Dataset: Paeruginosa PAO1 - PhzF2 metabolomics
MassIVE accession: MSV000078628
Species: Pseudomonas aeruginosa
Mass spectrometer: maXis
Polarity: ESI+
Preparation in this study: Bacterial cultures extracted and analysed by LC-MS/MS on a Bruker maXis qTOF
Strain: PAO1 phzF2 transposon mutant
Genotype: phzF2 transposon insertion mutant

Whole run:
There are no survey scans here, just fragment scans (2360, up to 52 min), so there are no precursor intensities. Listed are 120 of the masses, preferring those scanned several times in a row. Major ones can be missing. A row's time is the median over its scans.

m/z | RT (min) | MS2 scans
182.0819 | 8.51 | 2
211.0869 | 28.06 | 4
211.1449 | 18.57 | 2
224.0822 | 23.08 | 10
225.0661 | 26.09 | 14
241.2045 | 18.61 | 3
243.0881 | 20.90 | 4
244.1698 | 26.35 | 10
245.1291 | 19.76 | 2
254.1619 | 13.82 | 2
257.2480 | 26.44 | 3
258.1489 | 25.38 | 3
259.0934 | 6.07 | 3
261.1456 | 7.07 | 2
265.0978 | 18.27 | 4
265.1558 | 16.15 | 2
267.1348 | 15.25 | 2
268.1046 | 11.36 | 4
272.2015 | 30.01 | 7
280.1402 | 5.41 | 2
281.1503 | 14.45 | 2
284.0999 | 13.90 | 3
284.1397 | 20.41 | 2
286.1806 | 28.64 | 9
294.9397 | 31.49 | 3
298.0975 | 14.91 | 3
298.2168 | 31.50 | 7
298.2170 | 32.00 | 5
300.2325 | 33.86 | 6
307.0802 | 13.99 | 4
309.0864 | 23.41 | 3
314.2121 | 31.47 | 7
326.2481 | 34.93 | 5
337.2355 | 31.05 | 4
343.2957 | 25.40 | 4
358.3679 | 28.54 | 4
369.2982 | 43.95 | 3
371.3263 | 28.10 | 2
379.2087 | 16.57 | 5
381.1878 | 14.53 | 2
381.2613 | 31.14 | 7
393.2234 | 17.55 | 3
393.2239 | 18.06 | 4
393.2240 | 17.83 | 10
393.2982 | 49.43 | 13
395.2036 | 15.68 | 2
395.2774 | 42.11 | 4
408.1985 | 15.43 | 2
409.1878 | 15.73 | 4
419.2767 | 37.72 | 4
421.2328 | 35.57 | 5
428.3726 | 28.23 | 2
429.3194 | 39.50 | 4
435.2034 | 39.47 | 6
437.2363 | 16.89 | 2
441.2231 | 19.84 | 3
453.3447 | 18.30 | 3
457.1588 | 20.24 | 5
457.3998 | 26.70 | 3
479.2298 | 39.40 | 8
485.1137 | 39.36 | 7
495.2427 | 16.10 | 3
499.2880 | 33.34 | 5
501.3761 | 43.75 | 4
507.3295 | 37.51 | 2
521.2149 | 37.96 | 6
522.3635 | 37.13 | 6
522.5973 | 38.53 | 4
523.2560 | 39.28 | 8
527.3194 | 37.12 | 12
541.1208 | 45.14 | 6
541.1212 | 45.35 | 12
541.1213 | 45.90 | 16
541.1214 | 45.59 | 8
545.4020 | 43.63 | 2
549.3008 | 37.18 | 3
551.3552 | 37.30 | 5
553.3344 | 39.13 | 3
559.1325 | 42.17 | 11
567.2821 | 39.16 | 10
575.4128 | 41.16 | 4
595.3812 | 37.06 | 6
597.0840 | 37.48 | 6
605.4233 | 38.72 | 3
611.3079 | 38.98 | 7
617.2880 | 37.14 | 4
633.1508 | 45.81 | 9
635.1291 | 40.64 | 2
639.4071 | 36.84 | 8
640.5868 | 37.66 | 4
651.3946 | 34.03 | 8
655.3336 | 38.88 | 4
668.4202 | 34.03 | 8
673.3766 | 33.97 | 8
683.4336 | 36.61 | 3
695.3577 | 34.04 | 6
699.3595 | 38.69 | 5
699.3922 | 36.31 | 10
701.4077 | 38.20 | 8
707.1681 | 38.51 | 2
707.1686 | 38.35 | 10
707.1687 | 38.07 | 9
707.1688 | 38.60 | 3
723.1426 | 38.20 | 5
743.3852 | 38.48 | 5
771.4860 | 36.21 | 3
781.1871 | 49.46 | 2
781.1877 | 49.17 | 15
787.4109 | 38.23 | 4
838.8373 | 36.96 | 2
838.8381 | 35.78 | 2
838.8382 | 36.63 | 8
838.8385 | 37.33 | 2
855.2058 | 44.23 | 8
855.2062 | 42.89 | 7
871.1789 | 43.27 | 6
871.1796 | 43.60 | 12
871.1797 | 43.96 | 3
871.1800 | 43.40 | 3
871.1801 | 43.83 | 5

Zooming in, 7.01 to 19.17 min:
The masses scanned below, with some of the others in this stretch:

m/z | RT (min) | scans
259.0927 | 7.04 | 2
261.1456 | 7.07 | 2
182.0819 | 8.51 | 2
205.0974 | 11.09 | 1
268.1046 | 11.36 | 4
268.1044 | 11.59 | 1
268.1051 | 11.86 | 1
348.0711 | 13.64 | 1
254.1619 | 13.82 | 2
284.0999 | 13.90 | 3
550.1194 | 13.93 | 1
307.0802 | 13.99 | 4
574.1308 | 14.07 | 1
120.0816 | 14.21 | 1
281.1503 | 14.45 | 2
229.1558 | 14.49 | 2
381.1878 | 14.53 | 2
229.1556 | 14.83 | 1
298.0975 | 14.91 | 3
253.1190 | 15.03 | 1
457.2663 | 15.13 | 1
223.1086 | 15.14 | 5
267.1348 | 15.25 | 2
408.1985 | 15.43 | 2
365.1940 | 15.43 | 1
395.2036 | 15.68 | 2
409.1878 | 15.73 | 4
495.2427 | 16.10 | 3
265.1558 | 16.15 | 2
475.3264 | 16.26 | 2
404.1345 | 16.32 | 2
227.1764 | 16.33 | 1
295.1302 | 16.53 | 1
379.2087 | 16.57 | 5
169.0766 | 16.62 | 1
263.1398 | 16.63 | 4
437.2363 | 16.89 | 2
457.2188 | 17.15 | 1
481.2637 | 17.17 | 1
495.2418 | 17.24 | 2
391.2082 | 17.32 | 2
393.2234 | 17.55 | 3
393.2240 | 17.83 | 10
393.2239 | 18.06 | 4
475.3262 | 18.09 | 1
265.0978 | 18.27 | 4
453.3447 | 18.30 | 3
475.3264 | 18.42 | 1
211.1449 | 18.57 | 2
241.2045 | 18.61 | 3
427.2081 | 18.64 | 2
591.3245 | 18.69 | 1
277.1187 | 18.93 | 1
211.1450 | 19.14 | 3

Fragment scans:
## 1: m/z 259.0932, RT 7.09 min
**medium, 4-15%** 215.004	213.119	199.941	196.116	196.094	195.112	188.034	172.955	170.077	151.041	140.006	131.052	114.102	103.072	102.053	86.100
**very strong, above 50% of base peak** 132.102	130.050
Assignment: The ion at 130.050 would be the monomer if this is a proton-bound dimer. Neutral losses: C5H7NO3 to 130.050. Low-mass fragments fit 130.050 C5H8NO3+. Tentative formulas, best first: C10H15N2O6+, score 0.30.

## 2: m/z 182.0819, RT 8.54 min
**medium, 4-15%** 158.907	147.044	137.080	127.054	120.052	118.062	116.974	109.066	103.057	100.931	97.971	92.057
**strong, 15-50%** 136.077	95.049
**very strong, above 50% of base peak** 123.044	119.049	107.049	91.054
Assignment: [M+H]+ of C9H11NO3. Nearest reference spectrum Tyrosine, NC(Cc1ccc(O)cc1)C(=O)O; the fit is partial, so an isomer is as likely. Class: Organic acids and derivatives > Carboxylic acids and derivatives.
Fragment ions: 91.054 = C7H7+ (loss of C2H5NO3) | 95.049 = C6H7O+ (loss of C3H5NO2) | 107.049 = C7H7O+ (loss of C2H5NO2) | 109.066 = C7H9O+ (loss of C2H3NO2) | 119.049 = C8H7O+ (loss of CH5NO2) | 123.044 = C7H7O2+ (loss of C2H5NO) | 136.077 = C8H10NO+ (loss of CH2O2) | 147.044 = C9H7O2+ (loss of H2O + NH3)

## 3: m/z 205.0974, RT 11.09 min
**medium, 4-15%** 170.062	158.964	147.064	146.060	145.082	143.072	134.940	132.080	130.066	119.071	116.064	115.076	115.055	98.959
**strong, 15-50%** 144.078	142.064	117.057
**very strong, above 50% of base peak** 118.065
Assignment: Ion formula probably C11H13N2O2+. The call may need more than this one scan.
Fragment ions: 115.055 = C9H7+ (loss of C2H6N2O2) | 117.057 = C8H7N+• | 118.065 = C8H8N+ (loss of C3H5NO2) | 130.066 = C9H8N+ (loss of C2H5NO2) | 132.080 = C9H10N+ (loss of C2H3NO2) | 146.060 = C9H8NO+ (loss of C2H5NO)
Candidates for C11H12N2O2 [M+H]+, with the chance of each: 11% Tryptophan, NC(Cc1c[nH]c2ccccc12)C(=O)O | 89% other

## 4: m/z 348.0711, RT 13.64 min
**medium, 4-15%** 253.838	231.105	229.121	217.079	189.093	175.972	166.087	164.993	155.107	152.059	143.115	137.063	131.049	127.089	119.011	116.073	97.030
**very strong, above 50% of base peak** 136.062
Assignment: Likely formula C10H14N5O7P ([M+H]+, ion C10H15N5O7P+). Class: Purine nucleotides.
Fragment ions: 136.062 = C5H6N5+
Candidates for C10H14N5O7P [M+H]+, with the chance of each: 47% 2'-Adenylic acid, Nc1ncnc2c1ncn2C1OC(CO)C(O)C1OP(=O)(O)O | 7% 3'-AMP, Nc1ncnc2c1ncn2C1OC(CO)C(OP(=O)(O)O)C1O | 4% adenosine 5'-monophosphate, Nc1ncnc2c1ncn2C1OC(COP(=O)(O)O)C(O)C1O | 4% 7-(5-O-phosphono-ribofuranosyl)-7H-purin-2-amine, N=c1nc2ncn(C3OC(COP(=O)(O)O)C(O)C3O)c2c[nH]1 | 3% N=c1ncn(C2OC(COP(=O)(O)O)C(O)C2O)c2nc[nH]c12 | 35% other

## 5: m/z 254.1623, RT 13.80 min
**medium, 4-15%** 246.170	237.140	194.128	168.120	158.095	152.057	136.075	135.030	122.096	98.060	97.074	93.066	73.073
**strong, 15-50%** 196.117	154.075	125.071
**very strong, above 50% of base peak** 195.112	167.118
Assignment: Tentatively Verpacamide A, NC(N)=NCCCC1NC(=O)C2CCCN2C1=O or a related isomer (C11H19N5O2, [M+H]+). Class: Carboxylic acids and derivatives.
Fragment ions: 93.066 = C2H9N2O2+ | 98.060 = C5H8NO+ | 122.096 = C8H12N+ | 125.071 = C6H9N2O+ | 135.030 = C5H3N4O+ | 136.075 = C8H10NO+ | 152.057 = C5H6N5O+ | 167.118 = C9H15N2O+ (loss of C2H5N3O) | 194.128 = C10H16N3O+ (loss of CH4N2O)
Candidates for C11H19N5O2 [M+H]+, with the chance of each: 37% Verpacamide A, NC(N)=NCCCC1NC(=O)C2CCCN2C1=O | 63% other

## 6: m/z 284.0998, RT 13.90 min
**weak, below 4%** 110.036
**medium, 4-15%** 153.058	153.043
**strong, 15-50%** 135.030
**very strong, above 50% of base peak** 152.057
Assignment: Likely formula C10H13N5O5 ([M+H]+, ion C10H14N5O5+). Class: Purine nucleosides.
Fragment ions: 152.057 = C5H6N5O+
Candidates for C10H13N5O5 [M+H]+, with the chance of each: 21% Guanosine, Nc1nc2c(ncn2C2OC(CO)C(O)C2O)c(=O)[nH]1 | 79% other

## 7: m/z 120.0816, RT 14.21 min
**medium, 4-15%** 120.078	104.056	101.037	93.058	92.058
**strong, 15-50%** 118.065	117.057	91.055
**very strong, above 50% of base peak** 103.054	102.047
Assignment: Ion formula C8H10N+; adduct and structure open.
Fragment ions: 91.055 = C7H7+ (loss of CH3N) | 102.047 = C8H6+• | 103.054 = C8H7+ (loss of NH3)

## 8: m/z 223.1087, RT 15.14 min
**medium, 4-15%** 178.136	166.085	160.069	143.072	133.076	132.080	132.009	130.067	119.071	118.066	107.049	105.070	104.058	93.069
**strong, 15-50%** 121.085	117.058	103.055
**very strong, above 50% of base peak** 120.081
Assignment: Likely Glycyl-phenylalanine, NCC(=O)NC(Cc1ccccc1)C(=O)O or a close isomer (C11H14N2O3, [M+H]+). Class: Carboxylic acids and derivatives.
Fragment ions: 103.055 = C8H7+ | 105.070 = C8H9+ | 107.049 = C7H7O+ | 117.058 = C8H7N+• | 118.066 = C8H8N+ | 120.081 = C8H10N+ | 132.080 = C9H10N+ (loss of C2H5NO3) | 133.076 = C8H9N2+ (loss of C3H6O3) | 143.072 = C7H11O3+ (loss of C4H4N2)

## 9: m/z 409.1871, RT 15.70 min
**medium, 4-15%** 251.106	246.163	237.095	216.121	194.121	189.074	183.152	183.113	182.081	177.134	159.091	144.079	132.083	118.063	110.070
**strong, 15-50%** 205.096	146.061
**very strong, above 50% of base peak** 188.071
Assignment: Likely formula C22H24N4O4 ([M+H]+, ion C22H25N4O4+).
Fragment ions: 146.061 = C9H8NO+ | 159.091 = C10H11N2+ | 177.134 = C6H17N4O2+ | 182.081 = C9H12NO3+ | 183.113 = C9H15N2O2+ | 188.071 = C11H10NO2+

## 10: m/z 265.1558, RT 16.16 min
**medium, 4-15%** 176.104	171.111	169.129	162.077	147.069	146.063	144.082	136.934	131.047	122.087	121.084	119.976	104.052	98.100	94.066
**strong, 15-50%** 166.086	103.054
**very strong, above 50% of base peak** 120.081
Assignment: Likely formula C14H20N2O3 ([M+H]+, ion C14H21N2O3+). Class: Carboxylic acids and derivatives.
Fragment ions: 94.066 = C6H8N+ | 103.054 = C8H7+ | 120.081 = C8H10N+ | 144.082 = C10H10N+ | 166.086 = C9H12NO2+ (loss of C5H9NO)

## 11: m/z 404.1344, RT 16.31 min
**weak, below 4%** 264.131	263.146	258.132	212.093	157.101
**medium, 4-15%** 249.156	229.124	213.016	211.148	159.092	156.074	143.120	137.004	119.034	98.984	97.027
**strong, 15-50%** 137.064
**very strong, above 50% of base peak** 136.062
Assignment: Tentatively B-Factor, CCCCOP(=O)(O)OC1C(CO)OC(n2cnc3c(N)ncnc32)C1O or a related isomer (C14H22N5O7P, [M+H]+). Class: Purine nucleotides. This scan alone may not settle the call.
Fragment ions: 98.984 = H4O4P+ | 119.034 = C4H7O4+ | 136.062 = C5H6N5+ | 159.092 = C10H11N2+
Candidates for C14H22N5O7P [M+H]+, with the chance of each: 18% B-Factor, CCCCOP(=O)(O)OC1C(CO)OC(n2cnc3c(N)ncnc32)C1O | 82% other

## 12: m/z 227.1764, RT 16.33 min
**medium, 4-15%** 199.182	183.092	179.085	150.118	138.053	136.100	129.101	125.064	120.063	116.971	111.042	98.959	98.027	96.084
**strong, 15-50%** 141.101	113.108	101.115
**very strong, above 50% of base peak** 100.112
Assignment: Ion formula probably C12H23N2O2+.
Fragment ions: 100.112 = C6H14N+ | 113.108 = C6H13N2+ | 199.182 = C11H23N2O+ (loss of CO)

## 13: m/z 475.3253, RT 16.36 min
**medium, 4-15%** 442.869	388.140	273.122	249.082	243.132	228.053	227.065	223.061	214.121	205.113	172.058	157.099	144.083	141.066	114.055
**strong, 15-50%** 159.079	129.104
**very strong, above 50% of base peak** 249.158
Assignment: Low-mass fragments fit 141.066 C6H9N2O2+, 114.055 C5H8NO2+.

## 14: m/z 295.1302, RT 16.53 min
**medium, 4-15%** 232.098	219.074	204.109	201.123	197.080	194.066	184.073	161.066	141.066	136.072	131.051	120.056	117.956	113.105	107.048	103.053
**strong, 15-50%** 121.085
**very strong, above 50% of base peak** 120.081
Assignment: Likely formula C14H18N2O5 ([M+H]+, ion C14H19N2O5+). Class: Carboxylic acids and derivatives.
Fragment ions: 107.048 = C7H7O+ | 120.081 = C8H10N+ | 141.066 = C6H9N2O2+ | 197.080 = C10H13O4+ (loss of C4H6N2O) | 232.098 = C13H14NO3+ (loss of CH5NO2)
Candidates for C14H18N2O5 [M+H]+, with the chance of each: 20% Glutamylphenylalanine, NC(CCC(=O)NC(Cc1ccccc1)C(=O)O)C(=O)O | 80% other

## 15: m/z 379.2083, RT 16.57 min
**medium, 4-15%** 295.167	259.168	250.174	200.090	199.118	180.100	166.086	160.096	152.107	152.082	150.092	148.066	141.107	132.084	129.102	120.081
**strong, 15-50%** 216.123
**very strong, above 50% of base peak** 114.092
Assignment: Ion formula probably C16H31N2O8+. This scan alone may not settle the call.
Fragment ions: 114.092 = C6H12NO+ | 120.081 = C8H10N+ | 129.102 = C6H13N2O+ | 150.092 = C9H12NO+ | 152.107 = C9H14NO+ | 166.086 = C9H12NO2+ | 216.123 = C10H18NO4+ | 295.167 = C15H23N2O4+

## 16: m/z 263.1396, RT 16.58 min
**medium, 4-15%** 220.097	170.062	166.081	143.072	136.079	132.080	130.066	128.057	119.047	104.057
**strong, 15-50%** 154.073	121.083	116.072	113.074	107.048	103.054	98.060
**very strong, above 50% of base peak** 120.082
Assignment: Ion formula probably C14H19N2O3+. Class: Carboxylic acids and derivatives.
Fragment ions: 98.060 = C5H8NO+ | 103.054 = C8H7+ | 120.082 = C8H10N+ | 130.066 = C9H8N+ | 132.080 = C9H10N+ | 143.072 = C7H11O3+ | 154.073 = C7H10N2O2+• | 220.097 = C12H14NO3+ (loss of C2H5N)

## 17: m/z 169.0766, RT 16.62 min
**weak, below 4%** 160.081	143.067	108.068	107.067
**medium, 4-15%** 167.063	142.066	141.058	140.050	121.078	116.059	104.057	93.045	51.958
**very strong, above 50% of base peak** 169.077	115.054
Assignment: Tentatively Norharman, c1ccc2c(c1)[nH]c1cnccc12 (C11H8N2, [M+H]+). Class: Indoles and derivatives.
Fragment ions: 93.045 = C5H5N2+ (loss of C6H4) | 115.054 = C9H7+ (loss of C2H2N2) | 140.050 = C10H6N+ (loss of CH3N) | 141.058 = C10H7N+• | 142.066 = C10H8N+ (loss of HCN) | 169.077 = precursor
Candidates for C11H8N2 [M+H]+, with the chance of each: 60% Norharman, c1ccc2c(c1)[nH]c1cnccc12 | 4% Carboline, c1ccc2c(c1)[nH]c1ncccc12 | 36% other

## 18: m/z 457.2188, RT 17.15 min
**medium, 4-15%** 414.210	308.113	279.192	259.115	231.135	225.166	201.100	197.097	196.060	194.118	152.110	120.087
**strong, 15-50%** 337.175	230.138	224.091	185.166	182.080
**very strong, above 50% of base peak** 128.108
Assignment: No confident match or formula.

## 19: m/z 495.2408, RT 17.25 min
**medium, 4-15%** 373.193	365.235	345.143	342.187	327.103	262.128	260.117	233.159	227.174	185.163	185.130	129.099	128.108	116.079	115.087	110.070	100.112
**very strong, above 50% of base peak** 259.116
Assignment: Low-mass fragments fit 128.108 C7H14NO+, 115.087 C5H11N2O+, 100.112 C6H14N+.

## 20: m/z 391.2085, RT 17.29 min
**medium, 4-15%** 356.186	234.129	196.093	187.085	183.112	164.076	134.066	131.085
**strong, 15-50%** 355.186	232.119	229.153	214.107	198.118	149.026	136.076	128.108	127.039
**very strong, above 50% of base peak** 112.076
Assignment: Neutral losses: 2 H2O to 355.186. Low-mass fragments fit 136.076 C8H10NO+, 131.085 C10H11+, 128.108 C7H14NO+.

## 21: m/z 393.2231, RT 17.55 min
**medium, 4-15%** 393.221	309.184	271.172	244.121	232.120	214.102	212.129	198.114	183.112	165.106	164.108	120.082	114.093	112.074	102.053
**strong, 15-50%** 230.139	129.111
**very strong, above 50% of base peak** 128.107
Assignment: Low-mass fragments fit 164.108 C10H14NO+, 120.082 C8H10N+.

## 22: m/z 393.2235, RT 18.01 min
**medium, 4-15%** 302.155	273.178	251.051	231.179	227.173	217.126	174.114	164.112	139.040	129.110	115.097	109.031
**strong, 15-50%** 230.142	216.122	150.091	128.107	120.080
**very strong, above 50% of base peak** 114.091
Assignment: Low-mass fragments fit 174.114 C8H16NO3+.

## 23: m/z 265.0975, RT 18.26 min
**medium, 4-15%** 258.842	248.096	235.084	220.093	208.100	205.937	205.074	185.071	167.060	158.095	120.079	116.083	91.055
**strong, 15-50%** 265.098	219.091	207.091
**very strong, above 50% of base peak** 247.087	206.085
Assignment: Likely Perlolyrine, OCc1ccc(-c2nccc3c2[nH]c2ccccc23)o1 (C16H12N2O2, [M+H]+).
Fragment ions: 91.055 = C7H7+ | 167.060 = C11H7N2+ (loss of C5H6O2) | 185.071 = C11H9N2O+ (loss of C5H4O) | 206.085 = C14H10N2+• | 247.087 = C16H11N2O+ (loss of H2O) | 265.098 = precursor
Candidates for C16H12N2O2 [M+H]+, with the chance of each: 72% Perlolyrine, OCc1ccc(-c2nccc3c2[nH]c2ccccc23)o1 | 28% other

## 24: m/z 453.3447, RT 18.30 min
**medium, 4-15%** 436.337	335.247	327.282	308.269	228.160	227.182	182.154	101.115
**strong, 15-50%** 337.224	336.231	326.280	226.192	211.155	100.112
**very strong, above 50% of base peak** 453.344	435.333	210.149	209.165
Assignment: Ion formula C24H45N4O4+; adduct and structure open. Class: Lactams.
Fragment ions: 100.112 = C6H14N+ | 182.154 = C11H20NO+ | 209.165 = C12H21N2O+ | 210.149 = C12H20NO2+ | 226.192 = C12H24N3O+ | 228.160 = C12H22NO3+ | 308.269 = C18H34N3O+ | 326.280 = C18H36N3O2+ | 337.224 = C17H29N4O3+ | 435.333 = C24H43N4O3+ (loss of H2O) | 453.344 = precursor

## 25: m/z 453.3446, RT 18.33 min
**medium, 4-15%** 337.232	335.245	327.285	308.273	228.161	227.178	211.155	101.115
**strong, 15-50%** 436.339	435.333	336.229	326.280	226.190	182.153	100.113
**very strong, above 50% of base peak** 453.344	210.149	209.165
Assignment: Ion formula C24H45N4O4+; adduct and structure open. Class: Lactams.
Fragment ions: 100.113 = C6H14N+ | 182.153 = C11H20NO+ | 209.165 = C12H21N2O+ | 210.149 = C12H20NO2+ | 228.161 = C12H22NO3+ | 326.280 = C18H36N3O2+ | 335.245 = C18H31N4O2+ | 336.229 = C18H30N3O3+ | 435.333 = C24H43N4O3+ (loss of H2O) | 453.344 = precursor

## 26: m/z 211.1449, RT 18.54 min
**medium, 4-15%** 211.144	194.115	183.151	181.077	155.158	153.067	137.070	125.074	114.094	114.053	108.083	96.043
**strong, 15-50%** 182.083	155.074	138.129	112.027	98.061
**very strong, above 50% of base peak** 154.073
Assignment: Tentatively Cyclo(proline-leucine), CC(C)CC1NC(=O)C2CCCN2C1=O or a related isomer (C11H18N2O2, [M+H]+). Class: Carboxylic acids and derivatives. This scan alone may not settle the call.
Fragment ions: 98.061 = C5H8NO+ | 112.027 = C4H4N2O2+• | 138.129 = C9H16N+ (loss of C2H3NO2) | 153.067 = C7H9N2O2+ (loss of C4H10) | 154.073 = C7H10N2O2+• | 211.144 = precursor
Candidates for C11H18N2O2 [M+H]+, with the chance of each: 32% Cyclo(proline-leucine), CC(C)CC1NC(=O)C2CCCN2C1=O | 68% other

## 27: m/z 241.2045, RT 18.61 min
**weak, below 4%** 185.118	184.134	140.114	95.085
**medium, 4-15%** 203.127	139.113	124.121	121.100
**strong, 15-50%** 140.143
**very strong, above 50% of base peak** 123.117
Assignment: No annotation.

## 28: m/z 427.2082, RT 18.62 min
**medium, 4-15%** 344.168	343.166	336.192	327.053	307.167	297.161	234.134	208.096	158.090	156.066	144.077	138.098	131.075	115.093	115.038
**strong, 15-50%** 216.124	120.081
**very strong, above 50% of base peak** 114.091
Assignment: Low-mass fragments fit 156.066 C7H10NO3+, 120.081 C8H10N+.

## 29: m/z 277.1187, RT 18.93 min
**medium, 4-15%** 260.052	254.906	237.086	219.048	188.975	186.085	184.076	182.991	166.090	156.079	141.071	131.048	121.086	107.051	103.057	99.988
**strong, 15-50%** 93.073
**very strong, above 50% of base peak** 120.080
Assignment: Likely formula C14H16N2O4 ([M+H]+, ion C14H17N2O4+). Class: Carboxylic acids and derivatives.
Fragment ions: 120.080 = C8H10N+ | 141.071 = C11H9+ | 184.076 = C12H10NO+ (loss of C2H7NO3)

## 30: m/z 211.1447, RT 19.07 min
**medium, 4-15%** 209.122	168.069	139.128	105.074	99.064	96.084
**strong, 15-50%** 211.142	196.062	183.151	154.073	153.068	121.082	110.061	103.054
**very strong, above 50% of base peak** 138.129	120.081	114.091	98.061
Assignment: Ion formula C11H19N2O2+; adduct and structure open.
Fragment ions: 98.061 = C5H8NO+ | 103.054 = C8H7+ | 110.061 = C6H8NO+ | 114.091 = C6H12NO+ (loss of C5H7NO) | 120.081 = C8H10N+ (loss of C3H9NO2) | 138.129 = C9H16N+ (loss of C2H3NO2)
Candidates for C11H18N2O2 [M+H]+, with the chance of each: 38% Cyclo(proline-leucine), CC(C)CC1NC(=O)C2CCCN2C1=O | 62% other

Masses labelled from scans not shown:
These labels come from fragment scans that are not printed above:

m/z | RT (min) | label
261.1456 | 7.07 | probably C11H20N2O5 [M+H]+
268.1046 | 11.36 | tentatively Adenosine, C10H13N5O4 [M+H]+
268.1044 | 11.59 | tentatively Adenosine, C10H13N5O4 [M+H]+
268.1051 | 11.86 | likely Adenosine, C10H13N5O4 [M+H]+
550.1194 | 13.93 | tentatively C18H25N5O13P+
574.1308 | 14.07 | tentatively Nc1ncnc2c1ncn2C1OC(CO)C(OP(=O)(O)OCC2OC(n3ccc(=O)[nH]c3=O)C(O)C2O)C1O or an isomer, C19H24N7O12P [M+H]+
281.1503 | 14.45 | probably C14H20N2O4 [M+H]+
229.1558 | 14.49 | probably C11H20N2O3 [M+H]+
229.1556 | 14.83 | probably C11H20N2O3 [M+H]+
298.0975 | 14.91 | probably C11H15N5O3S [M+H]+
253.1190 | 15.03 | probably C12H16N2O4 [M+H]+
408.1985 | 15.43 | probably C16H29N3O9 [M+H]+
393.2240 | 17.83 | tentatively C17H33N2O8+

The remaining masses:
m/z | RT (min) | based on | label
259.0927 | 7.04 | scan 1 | unassigned
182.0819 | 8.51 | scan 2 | tentatively Tyrosine or an isomer, C9H11NO3 [M+H]+
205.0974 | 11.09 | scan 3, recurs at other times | tentatively C11H13N2O2+ (perhaps background, or a peak's tail)
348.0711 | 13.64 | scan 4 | probably C10H14N5O7P [M+H]+
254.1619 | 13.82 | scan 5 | tentatively Verpacamide A or an isomer, C11H19N5O2 [M+H]+
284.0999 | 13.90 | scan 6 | probably C10H13N5O5 [M+H]+
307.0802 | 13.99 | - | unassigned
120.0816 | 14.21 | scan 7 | C8H10N+
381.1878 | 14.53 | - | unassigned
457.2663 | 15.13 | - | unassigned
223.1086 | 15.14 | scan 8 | likely Glycyl-phenylalanine or an isomer, C11H14N2O3 [M+H]+
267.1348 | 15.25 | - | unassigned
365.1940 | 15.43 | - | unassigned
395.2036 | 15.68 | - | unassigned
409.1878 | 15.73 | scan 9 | probably C22H24N4O4 [M+H]+
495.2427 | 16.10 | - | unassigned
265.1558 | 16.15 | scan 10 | probably C14H20N2O3 [M+H]+
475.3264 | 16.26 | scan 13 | unassigned
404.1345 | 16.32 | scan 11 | tentatively B-Factor or an isomer, C14H22N5O7P [M+H]+
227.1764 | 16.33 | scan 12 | tentatively C12H23N2O2+
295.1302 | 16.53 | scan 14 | probably C14H18N2O5 [M+H]+
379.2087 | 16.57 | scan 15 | tentatively C16H31N2O8+
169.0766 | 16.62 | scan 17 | tentatively Norharman, C11H8N2 [M+H]+
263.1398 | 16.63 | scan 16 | tentatively C14H19N2O3+
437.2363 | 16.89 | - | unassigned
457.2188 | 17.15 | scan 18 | unassigned
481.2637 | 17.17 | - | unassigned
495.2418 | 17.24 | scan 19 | unassigned
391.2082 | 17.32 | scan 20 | unassigned
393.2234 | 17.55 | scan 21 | unassigned
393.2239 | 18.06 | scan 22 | unassigned
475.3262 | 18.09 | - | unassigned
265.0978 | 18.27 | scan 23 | likely Perlolyrine, C16H12N2O2 [M+H]+
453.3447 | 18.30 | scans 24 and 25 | C24H45N4O4+
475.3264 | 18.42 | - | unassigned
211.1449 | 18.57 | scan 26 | tentatively Cyclo(proline-leucine) or an isomer, C11H18N2O2 [M+H]+
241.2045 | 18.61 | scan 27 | unassigned
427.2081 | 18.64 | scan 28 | unassigned
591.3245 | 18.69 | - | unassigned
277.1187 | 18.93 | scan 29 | probably C14H16N2O4 [M+H]+
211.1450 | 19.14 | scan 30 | C11H19N2O2+